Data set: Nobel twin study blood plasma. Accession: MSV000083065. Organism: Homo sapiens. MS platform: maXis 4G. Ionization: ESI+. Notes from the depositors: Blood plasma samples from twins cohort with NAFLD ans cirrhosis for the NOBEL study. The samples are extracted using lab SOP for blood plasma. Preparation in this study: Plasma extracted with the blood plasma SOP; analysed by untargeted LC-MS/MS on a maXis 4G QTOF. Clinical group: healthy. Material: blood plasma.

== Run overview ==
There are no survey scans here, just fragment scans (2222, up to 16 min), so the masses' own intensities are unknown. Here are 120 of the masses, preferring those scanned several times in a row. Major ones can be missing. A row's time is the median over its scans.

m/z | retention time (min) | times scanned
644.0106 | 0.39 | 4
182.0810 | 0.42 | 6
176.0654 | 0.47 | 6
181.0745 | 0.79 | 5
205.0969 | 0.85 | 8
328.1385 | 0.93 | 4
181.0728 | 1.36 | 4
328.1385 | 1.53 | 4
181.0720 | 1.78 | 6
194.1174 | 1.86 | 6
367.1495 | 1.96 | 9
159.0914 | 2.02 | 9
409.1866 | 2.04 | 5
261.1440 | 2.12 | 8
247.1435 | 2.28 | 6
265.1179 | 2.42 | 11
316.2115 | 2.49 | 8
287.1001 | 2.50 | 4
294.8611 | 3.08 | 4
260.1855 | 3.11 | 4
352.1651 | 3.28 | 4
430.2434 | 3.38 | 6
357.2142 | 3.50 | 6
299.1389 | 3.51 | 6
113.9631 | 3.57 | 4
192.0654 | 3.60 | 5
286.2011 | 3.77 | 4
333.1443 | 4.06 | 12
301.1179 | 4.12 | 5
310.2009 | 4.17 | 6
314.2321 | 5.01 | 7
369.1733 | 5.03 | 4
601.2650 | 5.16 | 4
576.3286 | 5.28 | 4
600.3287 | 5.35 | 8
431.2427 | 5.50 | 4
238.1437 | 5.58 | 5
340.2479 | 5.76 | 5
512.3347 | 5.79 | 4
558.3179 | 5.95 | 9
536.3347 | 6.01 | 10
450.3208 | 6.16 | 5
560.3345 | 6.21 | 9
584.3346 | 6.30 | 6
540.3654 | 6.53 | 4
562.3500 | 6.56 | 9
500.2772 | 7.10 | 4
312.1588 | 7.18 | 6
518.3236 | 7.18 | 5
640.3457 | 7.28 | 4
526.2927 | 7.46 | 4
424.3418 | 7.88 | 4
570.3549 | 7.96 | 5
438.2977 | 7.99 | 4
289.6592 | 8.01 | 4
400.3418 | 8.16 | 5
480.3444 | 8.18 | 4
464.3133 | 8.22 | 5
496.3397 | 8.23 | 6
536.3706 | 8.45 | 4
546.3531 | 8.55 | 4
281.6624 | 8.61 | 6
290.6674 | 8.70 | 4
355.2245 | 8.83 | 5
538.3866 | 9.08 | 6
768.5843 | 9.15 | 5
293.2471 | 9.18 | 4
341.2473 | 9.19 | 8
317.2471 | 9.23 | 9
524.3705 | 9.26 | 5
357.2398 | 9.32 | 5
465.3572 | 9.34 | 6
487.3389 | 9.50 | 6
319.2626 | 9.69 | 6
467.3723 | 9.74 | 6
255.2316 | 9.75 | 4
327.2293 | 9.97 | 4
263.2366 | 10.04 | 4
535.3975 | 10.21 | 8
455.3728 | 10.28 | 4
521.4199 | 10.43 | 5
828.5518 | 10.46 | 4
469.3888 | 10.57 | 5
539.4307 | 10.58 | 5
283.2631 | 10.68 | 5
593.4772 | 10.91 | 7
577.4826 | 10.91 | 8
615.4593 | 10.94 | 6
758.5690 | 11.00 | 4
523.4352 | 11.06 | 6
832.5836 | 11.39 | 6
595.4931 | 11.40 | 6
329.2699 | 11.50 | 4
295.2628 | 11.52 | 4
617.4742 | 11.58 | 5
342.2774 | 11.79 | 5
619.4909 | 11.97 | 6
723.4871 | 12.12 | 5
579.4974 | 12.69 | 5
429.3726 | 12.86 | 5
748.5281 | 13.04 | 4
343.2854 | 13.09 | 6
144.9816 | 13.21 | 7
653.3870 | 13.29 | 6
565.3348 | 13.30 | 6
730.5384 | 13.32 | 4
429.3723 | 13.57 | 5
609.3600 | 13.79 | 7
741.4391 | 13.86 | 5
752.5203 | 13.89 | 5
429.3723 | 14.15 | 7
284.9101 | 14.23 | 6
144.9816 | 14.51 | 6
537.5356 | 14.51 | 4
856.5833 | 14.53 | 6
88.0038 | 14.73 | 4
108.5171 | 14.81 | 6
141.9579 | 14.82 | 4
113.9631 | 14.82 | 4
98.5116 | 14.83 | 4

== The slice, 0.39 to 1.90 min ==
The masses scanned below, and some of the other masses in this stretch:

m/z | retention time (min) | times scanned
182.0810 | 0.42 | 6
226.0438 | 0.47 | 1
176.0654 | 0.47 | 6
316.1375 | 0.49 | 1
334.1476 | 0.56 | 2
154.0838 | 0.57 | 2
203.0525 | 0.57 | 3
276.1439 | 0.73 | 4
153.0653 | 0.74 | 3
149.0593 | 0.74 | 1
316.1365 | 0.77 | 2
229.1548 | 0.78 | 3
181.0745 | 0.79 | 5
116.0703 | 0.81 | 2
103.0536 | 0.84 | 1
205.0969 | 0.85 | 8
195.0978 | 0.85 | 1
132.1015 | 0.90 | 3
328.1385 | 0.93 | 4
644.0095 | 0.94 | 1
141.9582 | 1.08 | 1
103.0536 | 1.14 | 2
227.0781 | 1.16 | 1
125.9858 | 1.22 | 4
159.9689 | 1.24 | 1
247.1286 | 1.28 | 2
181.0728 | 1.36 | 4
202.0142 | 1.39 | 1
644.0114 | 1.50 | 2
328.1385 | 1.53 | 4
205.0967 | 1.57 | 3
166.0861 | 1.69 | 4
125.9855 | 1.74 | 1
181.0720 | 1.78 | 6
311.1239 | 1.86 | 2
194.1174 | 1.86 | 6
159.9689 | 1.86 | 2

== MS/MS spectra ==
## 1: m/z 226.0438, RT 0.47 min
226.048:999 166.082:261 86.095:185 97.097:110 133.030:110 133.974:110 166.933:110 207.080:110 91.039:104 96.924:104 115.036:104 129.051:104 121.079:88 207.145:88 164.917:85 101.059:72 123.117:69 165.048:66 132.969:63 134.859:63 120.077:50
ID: Small ions: 91.039 C3H7O3+. No confident formula. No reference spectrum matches.

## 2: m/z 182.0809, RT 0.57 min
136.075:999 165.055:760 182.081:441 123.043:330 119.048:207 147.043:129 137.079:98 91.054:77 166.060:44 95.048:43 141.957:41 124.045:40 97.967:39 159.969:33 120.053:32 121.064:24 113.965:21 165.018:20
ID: Ion formula C9H12NO3+; adduct and structure open. Class: Carboxylic acids and derivatives.
Peak assignments: 91.054 = C7H7+ (C2H5NO3 lost); 95.048 = C6H7O+ (C3H5NO2 lost); 119.048 = C8H7O+ (CH5NO2 lost); 123.043 = C7H7O2+ (C2H5NO lost); 136.075 = C8H10NO+ (CH2O2 lost); 147.043 = C9H7O2+ (H2O + NH3 lost); 165.055 = C9H9O3+ (NH3 lost); 182.081 = C9H12NO3+ precursor

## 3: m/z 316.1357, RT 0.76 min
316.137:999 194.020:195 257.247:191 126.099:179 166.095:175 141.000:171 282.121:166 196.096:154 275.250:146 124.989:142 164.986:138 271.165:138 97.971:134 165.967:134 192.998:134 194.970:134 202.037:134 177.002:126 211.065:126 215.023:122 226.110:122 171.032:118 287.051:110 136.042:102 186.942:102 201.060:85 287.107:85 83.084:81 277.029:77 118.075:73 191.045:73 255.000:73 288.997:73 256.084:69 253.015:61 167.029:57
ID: Ion formula probably C12H23NNaO7+. This scan alone may not settle the call. Some main peaks are unassigned, so the spectrum may be mixed.

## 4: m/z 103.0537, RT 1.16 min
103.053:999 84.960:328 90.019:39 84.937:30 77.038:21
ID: Ion formula C8H7+; adduct and structure open. May be an in-source fragment.

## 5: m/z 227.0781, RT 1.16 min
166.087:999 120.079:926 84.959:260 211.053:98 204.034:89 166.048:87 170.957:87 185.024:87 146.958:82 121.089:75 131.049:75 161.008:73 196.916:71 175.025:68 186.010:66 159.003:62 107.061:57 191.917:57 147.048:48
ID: Ion formula probably C11H12N2NaO2+. Another ion of the same compound would help confirm this.

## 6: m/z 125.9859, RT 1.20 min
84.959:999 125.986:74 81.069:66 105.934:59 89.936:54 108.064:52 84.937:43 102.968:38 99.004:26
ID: Likely calcium adduct ion: CaC3H4NO2+.

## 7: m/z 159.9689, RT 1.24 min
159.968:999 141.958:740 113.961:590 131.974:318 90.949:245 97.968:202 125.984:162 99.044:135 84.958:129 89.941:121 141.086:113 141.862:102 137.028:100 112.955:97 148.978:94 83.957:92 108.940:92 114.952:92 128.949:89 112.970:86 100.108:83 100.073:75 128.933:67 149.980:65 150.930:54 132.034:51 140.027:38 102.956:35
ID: Likely inorganic or metal-containing ion.

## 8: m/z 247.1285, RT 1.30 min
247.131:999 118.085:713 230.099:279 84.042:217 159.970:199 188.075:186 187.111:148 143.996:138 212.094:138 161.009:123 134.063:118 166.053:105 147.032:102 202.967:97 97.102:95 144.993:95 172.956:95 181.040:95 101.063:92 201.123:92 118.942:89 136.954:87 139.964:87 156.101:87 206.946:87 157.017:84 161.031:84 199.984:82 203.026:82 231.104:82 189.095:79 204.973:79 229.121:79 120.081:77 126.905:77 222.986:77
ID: Neutral losses: CH2O2 to 201.123, C5H7NO3 to 118.085. Small ions: 120.081 C8H10N+. No confident formula. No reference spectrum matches.

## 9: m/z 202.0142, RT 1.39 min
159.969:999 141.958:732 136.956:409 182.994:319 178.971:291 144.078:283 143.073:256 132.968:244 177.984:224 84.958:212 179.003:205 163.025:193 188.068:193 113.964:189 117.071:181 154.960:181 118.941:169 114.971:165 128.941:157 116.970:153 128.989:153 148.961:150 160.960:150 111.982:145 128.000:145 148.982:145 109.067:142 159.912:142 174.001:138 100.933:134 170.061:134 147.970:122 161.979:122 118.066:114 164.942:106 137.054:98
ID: Likely inorganic or metal-containing ion.

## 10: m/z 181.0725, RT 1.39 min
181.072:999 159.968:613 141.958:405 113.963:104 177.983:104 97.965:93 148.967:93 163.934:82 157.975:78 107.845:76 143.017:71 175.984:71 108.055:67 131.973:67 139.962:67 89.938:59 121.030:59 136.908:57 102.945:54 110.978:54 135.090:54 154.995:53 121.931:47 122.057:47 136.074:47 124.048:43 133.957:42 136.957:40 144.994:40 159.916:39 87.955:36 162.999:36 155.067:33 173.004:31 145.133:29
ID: Ion formula C7H9N4O2+; adduct and structure open. This scan alone may not settle the call. Some main peaks are unassigned, so the spectrum may be mixed.

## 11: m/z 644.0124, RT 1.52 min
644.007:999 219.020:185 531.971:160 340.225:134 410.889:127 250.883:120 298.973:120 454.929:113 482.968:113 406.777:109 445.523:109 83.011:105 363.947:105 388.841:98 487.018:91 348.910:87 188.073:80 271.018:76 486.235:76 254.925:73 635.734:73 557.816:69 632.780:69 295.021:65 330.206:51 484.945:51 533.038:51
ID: Likely inorganic or metal-containing ion.

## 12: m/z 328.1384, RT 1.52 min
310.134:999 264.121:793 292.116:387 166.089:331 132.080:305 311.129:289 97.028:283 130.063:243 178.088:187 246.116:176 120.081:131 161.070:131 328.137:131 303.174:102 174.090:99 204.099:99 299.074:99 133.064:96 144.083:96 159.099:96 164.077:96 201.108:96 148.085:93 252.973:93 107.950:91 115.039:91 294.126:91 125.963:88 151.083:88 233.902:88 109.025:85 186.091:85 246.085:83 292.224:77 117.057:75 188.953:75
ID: Ion formula C15H22NO7+; adduct and structure open.

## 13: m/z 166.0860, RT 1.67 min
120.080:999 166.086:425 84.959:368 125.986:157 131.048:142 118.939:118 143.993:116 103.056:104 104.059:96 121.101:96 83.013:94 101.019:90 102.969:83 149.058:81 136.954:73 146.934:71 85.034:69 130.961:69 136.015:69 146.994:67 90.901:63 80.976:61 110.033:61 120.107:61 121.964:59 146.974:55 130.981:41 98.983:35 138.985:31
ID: Ion C9H12NO2+, likely [M+H]+ of C9H11NO2; structure open.
Chance of each structure: Phenylalanine, NC(Cc1ccccc1)C(=O)O as [M+H]+ 0.10; Cinnamic acid, O=C(O)C=Cc1ccccc1 as [M+NH4]+ 0.07; something else 0.83
Peak assignments: 83.013 = C4H3O2+ (C5H9N lost); 120.080 = C8H10N+ (CH2O2 lost); 131.048 = C9H7O+ (H2O + NH3 lost); 166.086 = C9H12NO2+ precursor

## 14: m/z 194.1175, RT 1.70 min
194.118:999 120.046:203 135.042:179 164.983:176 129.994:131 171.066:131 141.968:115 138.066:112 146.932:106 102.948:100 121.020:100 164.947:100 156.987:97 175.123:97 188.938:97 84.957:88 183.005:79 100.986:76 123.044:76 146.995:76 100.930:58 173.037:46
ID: Ion formula probably C11H16NO2+.

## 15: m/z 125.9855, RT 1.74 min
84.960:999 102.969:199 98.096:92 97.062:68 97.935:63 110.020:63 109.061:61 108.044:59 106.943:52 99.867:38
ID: Likely calcium adduct ion: CaC3H4NO2+.

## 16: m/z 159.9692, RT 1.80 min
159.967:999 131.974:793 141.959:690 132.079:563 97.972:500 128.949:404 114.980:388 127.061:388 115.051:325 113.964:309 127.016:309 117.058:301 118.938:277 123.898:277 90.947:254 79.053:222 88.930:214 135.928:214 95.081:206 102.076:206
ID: Likely inorganic or metal-containing ion.

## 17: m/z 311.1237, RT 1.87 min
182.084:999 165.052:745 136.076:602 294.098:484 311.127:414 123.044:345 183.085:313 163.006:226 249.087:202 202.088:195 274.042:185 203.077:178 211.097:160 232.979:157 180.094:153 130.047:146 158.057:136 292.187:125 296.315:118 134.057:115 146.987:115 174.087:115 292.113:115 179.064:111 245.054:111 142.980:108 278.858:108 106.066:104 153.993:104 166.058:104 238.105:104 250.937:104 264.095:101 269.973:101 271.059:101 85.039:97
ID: [M+H]+ of C14H18N2O6; probably Glutamyltyrosine, NC(CCC(=O)NC(Cc1ccc(O)cc1)C(=O)O)C(=O)O or a near isomer.

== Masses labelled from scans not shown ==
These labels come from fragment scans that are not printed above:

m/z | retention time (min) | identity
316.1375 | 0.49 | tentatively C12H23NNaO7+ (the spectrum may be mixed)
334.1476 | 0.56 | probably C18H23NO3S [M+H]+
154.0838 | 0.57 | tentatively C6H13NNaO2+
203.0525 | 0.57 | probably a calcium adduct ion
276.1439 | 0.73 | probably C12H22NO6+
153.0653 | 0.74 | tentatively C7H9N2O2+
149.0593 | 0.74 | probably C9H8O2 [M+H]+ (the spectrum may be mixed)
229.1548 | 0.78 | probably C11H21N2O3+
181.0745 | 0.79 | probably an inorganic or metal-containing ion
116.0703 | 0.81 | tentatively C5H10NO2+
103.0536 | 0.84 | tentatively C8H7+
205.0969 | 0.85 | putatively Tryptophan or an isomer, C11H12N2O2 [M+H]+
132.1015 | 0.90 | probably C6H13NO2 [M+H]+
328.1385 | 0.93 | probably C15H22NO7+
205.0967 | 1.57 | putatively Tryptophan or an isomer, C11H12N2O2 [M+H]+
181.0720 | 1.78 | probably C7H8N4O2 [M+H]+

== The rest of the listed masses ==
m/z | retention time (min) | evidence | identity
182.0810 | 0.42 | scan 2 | C9H12NO3+
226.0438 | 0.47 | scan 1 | unlabelled
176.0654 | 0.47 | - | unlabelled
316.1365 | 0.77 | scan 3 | tentatively C12H23NNaO7+ (the spectrum may be mixed)
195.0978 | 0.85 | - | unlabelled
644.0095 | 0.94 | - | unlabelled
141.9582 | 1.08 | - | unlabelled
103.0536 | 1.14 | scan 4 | probably C8H7+
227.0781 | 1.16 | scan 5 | tentatively C11H12N2NaO2+
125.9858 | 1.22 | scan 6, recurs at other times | probably a calcium adduct ion (perhaps background, or a peak's tail)
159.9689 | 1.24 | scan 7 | probably an inorganic or metal-containing ion
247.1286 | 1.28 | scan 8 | unlabelled
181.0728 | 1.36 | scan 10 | probably C7H9N4O2+ (the spectrum may be mixed)
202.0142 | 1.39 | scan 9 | probably an inorganic or metal-containing ion
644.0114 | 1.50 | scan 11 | probably an inorganic or metal-containing ion
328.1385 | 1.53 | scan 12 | probably C15H22NO7+
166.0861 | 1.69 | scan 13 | probably C9H11NO2 [M+H]+
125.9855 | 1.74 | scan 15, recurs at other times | probably a calcium adduct ion (perhaps background, or a peak's tail)
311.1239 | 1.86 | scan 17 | likely Glutamyltyrosine or an isomer, C14H18N2O6 [M+H]+
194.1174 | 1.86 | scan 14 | tentatively C11H16NO2+
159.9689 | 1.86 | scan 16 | probably an inorganic or metal-containing ion